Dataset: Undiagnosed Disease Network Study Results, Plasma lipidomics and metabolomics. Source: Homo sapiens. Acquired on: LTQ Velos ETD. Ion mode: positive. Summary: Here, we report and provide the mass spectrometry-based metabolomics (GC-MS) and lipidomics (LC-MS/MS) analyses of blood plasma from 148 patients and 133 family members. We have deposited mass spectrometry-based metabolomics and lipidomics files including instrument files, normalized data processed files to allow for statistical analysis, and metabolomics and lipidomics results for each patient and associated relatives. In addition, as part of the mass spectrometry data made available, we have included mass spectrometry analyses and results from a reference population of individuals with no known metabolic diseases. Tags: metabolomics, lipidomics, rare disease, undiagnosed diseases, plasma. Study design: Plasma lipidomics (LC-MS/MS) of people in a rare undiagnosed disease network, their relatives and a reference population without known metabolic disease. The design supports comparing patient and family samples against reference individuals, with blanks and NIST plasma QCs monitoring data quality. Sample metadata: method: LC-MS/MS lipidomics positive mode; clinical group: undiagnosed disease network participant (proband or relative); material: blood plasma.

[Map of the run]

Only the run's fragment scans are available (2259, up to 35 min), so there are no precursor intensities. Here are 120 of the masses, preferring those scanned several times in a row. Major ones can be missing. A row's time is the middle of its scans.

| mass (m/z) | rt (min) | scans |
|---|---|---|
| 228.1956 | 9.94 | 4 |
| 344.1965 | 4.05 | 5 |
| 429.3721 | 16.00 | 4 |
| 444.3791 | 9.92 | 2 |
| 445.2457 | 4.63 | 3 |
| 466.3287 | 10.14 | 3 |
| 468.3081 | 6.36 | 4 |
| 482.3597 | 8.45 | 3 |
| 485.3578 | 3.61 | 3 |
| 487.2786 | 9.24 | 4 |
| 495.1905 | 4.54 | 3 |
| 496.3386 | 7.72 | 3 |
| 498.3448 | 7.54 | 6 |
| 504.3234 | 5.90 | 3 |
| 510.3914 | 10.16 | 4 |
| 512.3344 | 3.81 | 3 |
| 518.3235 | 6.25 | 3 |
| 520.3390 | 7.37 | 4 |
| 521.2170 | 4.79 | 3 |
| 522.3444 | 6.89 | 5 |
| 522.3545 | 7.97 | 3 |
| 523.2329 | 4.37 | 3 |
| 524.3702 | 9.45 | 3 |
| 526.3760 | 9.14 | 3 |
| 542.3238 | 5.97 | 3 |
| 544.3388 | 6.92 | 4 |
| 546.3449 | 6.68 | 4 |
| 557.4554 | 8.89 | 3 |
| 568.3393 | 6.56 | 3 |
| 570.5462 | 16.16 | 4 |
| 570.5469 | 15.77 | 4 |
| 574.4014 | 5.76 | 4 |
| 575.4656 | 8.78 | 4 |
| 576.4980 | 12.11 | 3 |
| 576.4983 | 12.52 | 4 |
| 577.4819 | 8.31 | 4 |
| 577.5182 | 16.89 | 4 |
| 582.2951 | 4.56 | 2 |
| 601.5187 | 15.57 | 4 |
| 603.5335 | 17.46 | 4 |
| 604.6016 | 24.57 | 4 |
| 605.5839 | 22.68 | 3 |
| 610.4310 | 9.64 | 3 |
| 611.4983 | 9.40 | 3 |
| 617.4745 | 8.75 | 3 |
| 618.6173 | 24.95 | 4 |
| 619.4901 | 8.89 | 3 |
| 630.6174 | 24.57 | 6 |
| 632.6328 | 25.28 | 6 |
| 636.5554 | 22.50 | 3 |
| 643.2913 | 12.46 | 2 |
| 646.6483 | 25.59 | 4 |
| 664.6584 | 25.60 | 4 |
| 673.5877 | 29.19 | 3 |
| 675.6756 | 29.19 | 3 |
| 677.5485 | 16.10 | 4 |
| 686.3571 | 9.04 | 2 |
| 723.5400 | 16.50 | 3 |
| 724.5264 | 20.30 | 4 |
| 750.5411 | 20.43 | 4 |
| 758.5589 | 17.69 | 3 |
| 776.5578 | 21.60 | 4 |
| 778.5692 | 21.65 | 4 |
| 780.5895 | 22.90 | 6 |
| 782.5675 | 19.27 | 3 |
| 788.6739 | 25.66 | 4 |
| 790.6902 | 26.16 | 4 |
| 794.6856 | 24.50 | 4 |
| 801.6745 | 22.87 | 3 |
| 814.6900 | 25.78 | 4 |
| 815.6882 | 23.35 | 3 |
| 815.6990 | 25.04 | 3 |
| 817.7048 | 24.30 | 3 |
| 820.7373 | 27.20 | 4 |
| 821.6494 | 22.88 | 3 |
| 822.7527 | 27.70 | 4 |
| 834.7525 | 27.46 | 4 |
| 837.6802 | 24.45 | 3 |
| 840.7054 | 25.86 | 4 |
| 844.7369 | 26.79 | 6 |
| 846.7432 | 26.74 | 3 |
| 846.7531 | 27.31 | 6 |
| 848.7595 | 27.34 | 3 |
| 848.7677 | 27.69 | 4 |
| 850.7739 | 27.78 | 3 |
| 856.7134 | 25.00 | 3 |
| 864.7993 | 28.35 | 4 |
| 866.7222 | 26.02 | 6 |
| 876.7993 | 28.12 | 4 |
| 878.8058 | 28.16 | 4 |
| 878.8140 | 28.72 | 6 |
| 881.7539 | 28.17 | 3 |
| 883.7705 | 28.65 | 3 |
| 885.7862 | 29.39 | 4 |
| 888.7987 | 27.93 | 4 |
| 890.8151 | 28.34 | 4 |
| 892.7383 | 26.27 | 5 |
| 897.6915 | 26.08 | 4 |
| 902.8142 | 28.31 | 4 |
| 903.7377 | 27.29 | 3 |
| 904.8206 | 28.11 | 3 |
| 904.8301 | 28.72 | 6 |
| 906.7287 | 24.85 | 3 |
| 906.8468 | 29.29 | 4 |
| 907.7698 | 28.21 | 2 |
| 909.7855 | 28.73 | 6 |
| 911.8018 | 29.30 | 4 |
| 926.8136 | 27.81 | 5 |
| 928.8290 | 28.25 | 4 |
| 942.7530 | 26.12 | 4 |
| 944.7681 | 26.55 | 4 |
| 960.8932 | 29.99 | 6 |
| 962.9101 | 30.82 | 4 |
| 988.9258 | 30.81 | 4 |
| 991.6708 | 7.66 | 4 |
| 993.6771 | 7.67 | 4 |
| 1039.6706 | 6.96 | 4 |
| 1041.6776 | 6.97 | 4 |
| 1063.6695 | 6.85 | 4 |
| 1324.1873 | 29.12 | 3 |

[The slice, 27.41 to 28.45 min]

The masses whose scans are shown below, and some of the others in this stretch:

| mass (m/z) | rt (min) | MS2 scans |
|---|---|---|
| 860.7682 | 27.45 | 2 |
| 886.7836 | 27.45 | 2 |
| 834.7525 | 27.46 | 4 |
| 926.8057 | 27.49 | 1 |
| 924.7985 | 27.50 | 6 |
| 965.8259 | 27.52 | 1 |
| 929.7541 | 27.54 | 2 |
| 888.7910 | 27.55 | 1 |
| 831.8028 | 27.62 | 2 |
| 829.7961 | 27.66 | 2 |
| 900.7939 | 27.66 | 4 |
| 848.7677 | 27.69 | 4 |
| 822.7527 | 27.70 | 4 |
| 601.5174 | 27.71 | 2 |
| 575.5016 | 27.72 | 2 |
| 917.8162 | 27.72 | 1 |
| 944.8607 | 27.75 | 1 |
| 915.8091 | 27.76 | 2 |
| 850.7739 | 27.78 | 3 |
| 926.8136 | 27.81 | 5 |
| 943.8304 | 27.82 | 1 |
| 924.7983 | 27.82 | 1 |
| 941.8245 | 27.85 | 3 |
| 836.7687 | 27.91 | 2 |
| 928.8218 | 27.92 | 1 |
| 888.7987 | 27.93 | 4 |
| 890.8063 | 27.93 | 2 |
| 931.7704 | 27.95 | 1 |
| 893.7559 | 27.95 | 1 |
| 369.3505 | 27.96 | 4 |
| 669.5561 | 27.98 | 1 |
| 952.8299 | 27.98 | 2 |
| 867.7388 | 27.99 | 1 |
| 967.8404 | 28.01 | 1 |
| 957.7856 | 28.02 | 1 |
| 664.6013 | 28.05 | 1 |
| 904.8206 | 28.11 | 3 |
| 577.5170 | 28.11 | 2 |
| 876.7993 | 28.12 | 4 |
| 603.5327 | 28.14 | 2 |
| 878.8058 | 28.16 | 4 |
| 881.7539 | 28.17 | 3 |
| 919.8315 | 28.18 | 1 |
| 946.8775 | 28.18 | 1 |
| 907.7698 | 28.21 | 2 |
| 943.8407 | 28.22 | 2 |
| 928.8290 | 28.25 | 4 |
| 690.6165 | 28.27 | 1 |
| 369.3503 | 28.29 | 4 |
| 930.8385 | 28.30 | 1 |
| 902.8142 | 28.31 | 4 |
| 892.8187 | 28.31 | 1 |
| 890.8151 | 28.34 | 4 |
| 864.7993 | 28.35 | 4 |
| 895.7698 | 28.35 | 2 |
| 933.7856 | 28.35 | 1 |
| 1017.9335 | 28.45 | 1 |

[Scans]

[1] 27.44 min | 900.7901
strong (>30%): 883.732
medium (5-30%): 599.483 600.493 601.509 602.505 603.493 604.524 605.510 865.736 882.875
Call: The ion is C57H104NO6+. The selected precursor is its M+2 isotope peak.

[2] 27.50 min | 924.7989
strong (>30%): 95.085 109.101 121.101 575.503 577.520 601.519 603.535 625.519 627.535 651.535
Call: [M+NH4]+ of TG 56:6, C59H102O6 (rule-based lipid annotation).
Peak assignments:
m/z 95.085 C7H11+
m/z 109.101 C8H13+
m/z 121.101 C9H13+
m/z 575.503 C37H67O4+
m/z 577.520 C37H69O4+
m/z 601.519 C39H69O4+
m/z 603.535 C39H71O4+
m/z 625.519 C41H69O4+
m/z 627.535 C41H71O4+
m/z 651.535 C43H71O4+

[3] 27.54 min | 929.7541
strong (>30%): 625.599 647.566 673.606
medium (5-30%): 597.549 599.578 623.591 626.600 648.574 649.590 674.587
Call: Elutes with scan 2, and the two masses fit one molecule, C59H102O6, as [M+NH4]+ there and [M+Na]+ here. That would make the ion C59H102NaO6+.

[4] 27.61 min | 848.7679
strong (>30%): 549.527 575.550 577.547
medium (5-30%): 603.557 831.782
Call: The ion is C53H102NO6+. This scan alone may not settle the call.

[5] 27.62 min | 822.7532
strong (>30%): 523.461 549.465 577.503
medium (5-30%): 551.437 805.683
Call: Best ion formula, uncertain: C51H100NO6+. This scan alone may not settle the call. Some main peaks are unassigned, so the spectrum may be mixed.

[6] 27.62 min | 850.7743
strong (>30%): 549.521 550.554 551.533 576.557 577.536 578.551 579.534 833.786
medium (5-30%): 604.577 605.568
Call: Best ion formula, uncertain: C53H102NO6+. The selected precursor is its M+2 isotope peak.

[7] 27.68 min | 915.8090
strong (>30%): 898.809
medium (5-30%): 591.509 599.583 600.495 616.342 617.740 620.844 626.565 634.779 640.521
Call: Best ion formula, uncertain: C57H107N2O6+. Another ion of the same compound would help confirm this.

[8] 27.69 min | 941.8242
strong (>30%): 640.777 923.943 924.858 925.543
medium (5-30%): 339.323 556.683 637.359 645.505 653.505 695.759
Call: Best ion formula, uncertain: C59H109N2O6+. Another ion of the same compound would help confirm this.

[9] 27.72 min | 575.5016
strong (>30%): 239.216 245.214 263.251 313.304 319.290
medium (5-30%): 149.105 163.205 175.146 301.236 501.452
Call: The ion is C37H67O4+. This scan alone may not settle the call. Some main peaks are unassigned, so the spectrum may be mixed.

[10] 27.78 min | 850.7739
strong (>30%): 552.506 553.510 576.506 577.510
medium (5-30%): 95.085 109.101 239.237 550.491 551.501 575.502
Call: The ion is C53H102NO6+. The selected precursor is its M+2 isotope peak.

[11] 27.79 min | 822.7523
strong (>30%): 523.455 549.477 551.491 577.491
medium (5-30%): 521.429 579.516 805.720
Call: The ion is C51H100NO6+. Confidence 1.00. Likely class: Glycerolipids.
Peak assignments:
m/z 549.477 C34H63NO4+•

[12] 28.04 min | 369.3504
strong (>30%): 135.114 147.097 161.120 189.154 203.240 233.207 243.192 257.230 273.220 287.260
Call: The ion is C27H45+. This scan alone may not settle the call. Some main peaks are unassigned, so the spectrum may be mixed.

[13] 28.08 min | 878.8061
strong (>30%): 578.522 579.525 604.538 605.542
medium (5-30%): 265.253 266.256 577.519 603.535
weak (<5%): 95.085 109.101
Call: The ion is C55H106NO6+. The selected precursor is its M+2 isotope peak.

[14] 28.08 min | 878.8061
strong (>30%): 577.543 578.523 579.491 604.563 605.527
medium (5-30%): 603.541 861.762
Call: The ion is C55H106NO6+. The selected precursor is its M+2 isotope peak.

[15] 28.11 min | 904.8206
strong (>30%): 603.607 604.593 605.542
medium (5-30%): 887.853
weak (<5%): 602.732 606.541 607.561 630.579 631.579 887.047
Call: Best ion formula, uncertain: C57H108NO6+. The selected precursor is its M+2 isotope peak.

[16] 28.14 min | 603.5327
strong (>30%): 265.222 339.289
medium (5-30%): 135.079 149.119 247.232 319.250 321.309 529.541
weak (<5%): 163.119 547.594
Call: Best ion formula, uncertain: C39H71O4+. Some main peaks are unassigned, so the spectrum may be mixed.

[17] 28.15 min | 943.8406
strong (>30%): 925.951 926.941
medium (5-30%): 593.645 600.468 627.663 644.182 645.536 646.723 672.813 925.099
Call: Best ion formula, uncertain: C59H111N2O6+. Another ion of the same compound would help confirm this.

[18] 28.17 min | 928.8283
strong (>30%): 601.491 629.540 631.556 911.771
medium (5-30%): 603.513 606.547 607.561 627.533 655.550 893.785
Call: The ion is C59H110NO6+. This scan alone may not settle the call. Some main peaks are unassigned, so the spectrum may be mixed.

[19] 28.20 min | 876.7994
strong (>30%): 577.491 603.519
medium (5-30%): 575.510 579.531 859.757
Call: Best ion formula, uncertain: C55H106NO6+.

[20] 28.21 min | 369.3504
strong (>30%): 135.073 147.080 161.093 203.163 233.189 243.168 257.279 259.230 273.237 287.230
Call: The ion is C27H45+. This scan alone may not settle the call. Some main peaks are unassigned, so the spectrum may be mixed.

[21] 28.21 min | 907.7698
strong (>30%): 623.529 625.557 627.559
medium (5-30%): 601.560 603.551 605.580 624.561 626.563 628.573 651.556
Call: The ion is C57H104NaO6+. This scan alone may not settle the call.

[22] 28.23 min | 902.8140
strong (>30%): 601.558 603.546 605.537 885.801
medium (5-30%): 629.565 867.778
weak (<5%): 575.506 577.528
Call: The ion is C57H108NO6+. This scan alone may not settle the call.

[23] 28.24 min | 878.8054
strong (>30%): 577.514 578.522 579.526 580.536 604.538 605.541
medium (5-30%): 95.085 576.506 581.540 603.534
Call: Best ion formula, uncertain: C55H106NO6+. The selected precursor is its M+2 isotope peak.

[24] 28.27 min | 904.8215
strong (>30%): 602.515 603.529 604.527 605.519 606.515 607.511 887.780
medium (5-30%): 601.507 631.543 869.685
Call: Best ion formula, uncertain: C57H108NO6+. The selected precursor is its M+2 isotope peak.

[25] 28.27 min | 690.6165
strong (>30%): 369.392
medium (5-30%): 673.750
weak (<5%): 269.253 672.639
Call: Best ion formula, uncertain: C47H80NO2+. This scan alone may not settle the call. Some main peaks are unassigned, so the spectrum may be mixed.

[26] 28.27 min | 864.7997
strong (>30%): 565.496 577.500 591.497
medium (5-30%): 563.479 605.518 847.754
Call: Best ion formula, uncertain: C54H106NO6+. Some main peaks are unassigned, so the spectrum may be mixed.

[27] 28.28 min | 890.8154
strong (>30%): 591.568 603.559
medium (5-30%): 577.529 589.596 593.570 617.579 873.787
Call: Best ion formula, uncertain: C56H108NO6+. This scan alone may not settle the call.

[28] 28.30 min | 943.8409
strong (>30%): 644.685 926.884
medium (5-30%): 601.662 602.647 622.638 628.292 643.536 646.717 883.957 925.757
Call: Best ion formula, uncertain: C59H111N2O6+. Another ion of the same compound would help confirm this.

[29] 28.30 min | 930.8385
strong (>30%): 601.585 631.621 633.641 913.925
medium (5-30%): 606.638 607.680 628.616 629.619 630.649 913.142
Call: Best ion formula, uncertain: C59H110NO6+. The selected precursor is its M+2 isotope peak.

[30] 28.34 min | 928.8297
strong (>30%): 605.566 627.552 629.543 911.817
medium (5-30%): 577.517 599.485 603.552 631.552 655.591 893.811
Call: The ion is C59H110NO6+.

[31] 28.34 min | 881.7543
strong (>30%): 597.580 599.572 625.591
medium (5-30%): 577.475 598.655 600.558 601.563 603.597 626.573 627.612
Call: Likely formula C55H102O6 ([M+Na]+, ion C55H102NaO6+). This scan alone may not settle the call. Confidence 0.90.
Peak assignments:
m/z 597.580 C38H77O4+
m/z 599.572 C39H76NaO2+

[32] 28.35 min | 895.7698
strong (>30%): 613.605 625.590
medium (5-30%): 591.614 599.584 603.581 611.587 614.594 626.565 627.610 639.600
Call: The ion is C56H104NaO6+. This scan alone may not settle the call.

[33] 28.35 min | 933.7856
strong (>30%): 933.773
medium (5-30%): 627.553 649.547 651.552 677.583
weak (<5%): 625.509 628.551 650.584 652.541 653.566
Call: The ion is C59H106NaO6+. Confidence 0.97. Likely class: Glycerolipids. Another ion of the same compound would help confirm this.
Peak assignments:
m/z 627.553 C38H75O6+
m/z 651.552 C38H76NaO6+
m/z 653.566 C38H78NaO6+
m/z 677.583 C44H78NaO3+

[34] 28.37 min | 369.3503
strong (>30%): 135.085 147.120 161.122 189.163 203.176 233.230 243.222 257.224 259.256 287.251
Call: Best ion formula, uncertain: C27H45+. This scan alone may not settle the call. Some main peaks are unassigned, so the spectrum may be mixed.

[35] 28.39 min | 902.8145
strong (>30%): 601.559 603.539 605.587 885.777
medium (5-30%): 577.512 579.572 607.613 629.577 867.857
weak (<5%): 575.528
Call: The ion is C57H108NO6+.

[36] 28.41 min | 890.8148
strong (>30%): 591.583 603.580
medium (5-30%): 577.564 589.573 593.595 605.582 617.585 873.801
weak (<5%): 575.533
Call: Best ion formula, uncertain: C56H108NO6+. This scan alone may not settle the call.

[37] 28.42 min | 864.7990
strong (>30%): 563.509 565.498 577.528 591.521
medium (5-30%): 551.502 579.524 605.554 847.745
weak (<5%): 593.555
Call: The ion is C54H106NO6+.

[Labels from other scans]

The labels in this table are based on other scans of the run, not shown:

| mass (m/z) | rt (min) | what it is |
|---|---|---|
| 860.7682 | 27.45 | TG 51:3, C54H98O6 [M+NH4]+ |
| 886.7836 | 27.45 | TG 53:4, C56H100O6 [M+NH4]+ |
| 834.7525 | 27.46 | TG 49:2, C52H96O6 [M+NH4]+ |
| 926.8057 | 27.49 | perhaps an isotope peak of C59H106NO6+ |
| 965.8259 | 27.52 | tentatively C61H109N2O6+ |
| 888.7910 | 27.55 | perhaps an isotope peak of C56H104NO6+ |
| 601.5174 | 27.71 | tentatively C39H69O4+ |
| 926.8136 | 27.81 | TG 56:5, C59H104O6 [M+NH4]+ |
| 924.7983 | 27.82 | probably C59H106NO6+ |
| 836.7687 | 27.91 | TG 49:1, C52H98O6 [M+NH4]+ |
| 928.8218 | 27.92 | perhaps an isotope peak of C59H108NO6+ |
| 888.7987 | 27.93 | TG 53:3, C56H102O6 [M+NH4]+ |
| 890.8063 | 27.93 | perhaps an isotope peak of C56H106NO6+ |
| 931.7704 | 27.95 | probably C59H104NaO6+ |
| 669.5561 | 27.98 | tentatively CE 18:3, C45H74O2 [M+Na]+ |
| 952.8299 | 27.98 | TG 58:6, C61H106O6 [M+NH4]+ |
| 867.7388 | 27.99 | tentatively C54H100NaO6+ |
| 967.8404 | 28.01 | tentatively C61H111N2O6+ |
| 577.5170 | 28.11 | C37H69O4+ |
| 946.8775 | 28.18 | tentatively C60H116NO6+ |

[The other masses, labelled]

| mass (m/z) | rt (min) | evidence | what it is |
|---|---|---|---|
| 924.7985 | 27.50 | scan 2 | TG 56:6, C59H102O6 [M+NH4]+ |
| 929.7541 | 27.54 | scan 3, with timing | probably [M+Na]+ of the molecule that gives 924.7985 (TG 56:6) |
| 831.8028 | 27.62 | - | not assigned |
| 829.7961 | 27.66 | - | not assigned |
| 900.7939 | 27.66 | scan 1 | perhaps an isotope peak of C57H104NO6+ |
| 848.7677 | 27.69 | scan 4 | probably C53H102NO6+ |
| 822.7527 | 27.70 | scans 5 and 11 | tentatively C51H100NO6+ (the spectrum may be mixed) |
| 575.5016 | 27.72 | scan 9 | probably C37H67O4+ (the spectrum may be mixed) |
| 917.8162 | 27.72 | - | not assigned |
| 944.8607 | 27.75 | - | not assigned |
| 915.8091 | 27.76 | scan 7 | tentatively C57H107N2O6+ |
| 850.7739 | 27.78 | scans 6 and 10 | perhaps an isotope peak of C53H102NO6+ |
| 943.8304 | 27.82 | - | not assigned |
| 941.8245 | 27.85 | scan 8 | tentatively C59H109N2O6+ |
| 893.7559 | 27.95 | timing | probably [M+Na]+ of the molecule that gives 888.7987 (TG 53:3) |
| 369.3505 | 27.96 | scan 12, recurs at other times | probably C27H45+ (the spectrum may be mixed) (perhaps background, or a peak's tail) |
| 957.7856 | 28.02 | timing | probably [M+Na]+ of the molecule that gives 952.8299 (TG 58:6) |
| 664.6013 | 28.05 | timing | probably [M+NH4]+ of the molecule that gives 669.5561 (tentatively CE 18:3) |
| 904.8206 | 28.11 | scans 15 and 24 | perhaps an isotope peak of C57H108NO6+ |
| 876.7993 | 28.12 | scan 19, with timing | probably [M+NH4]+ of the molecule that gives 881.7539 (C55H102O6) |
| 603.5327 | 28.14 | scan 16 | tentatively C39H71O4+ (the spectrum may be mixed) |
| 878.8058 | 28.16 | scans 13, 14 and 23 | perhaps an isotope peak of C55H106NO6+ |
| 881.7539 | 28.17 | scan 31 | probably C55H102O6 [M+Na]+ |
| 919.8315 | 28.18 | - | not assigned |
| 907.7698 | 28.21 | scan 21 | probably C57H104NaO6+ |
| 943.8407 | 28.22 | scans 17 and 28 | tentatively C59H111N2O6+ |
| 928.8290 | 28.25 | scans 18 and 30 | probably C59H110NO6+ (the spectrum may be mixed) |
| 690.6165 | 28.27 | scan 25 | tentatively C47H80NO2+ (the spectrum may be mixed) |
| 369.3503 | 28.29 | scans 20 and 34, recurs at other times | probably C27H45+ (the spectrum may be mixed) (perhaps background, or a peak's tail) |
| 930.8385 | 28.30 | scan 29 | perhaps an isotope peak of C59H110NO6+ |
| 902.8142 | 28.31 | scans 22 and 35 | probably C57H108NO6+ |
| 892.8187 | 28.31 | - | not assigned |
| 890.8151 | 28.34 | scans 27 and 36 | tentatively C56H108NO6+ |
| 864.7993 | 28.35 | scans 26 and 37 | tentatively C54H106NO6+ (the spectrum may be mixed) |
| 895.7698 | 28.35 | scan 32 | probably C56H104NaO6+ |
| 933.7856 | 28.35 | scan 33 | probably C59H106NaO6+ |
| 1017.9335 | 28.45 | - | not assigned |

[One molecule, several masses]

- At 27.50 min, 2 masses probably come from one molecule, TG 56:6 (C59H102O6): 924.7985 [M+NH4]+ and 929.7541 [M+Na]+.
- At 27.93 min, 2 masses probably come from one molecule, TG 53:3 (C56H102O6): 888.7987 [M+NH4]+ and 893.7559 [M+Na]+.
- At 27.98 min, 2 masses probably come from one molecule, tentatively CE 18:3 (C45H74O2): 669.5561 [M+Na]+ and 664.6013 [M+NH4]+.
- At 27.98 min, 2 masses probably come from one molecule, TG 58:6 (C61H106O6): 952.8299 [M+NH4]+ and 957.7856 [M+Na]+.
- At 28.17 min, 2 masses probably come from one molecule, C55H102O6: 881.7539 [M+Na]+ and 876.7993 [M+NH4]+.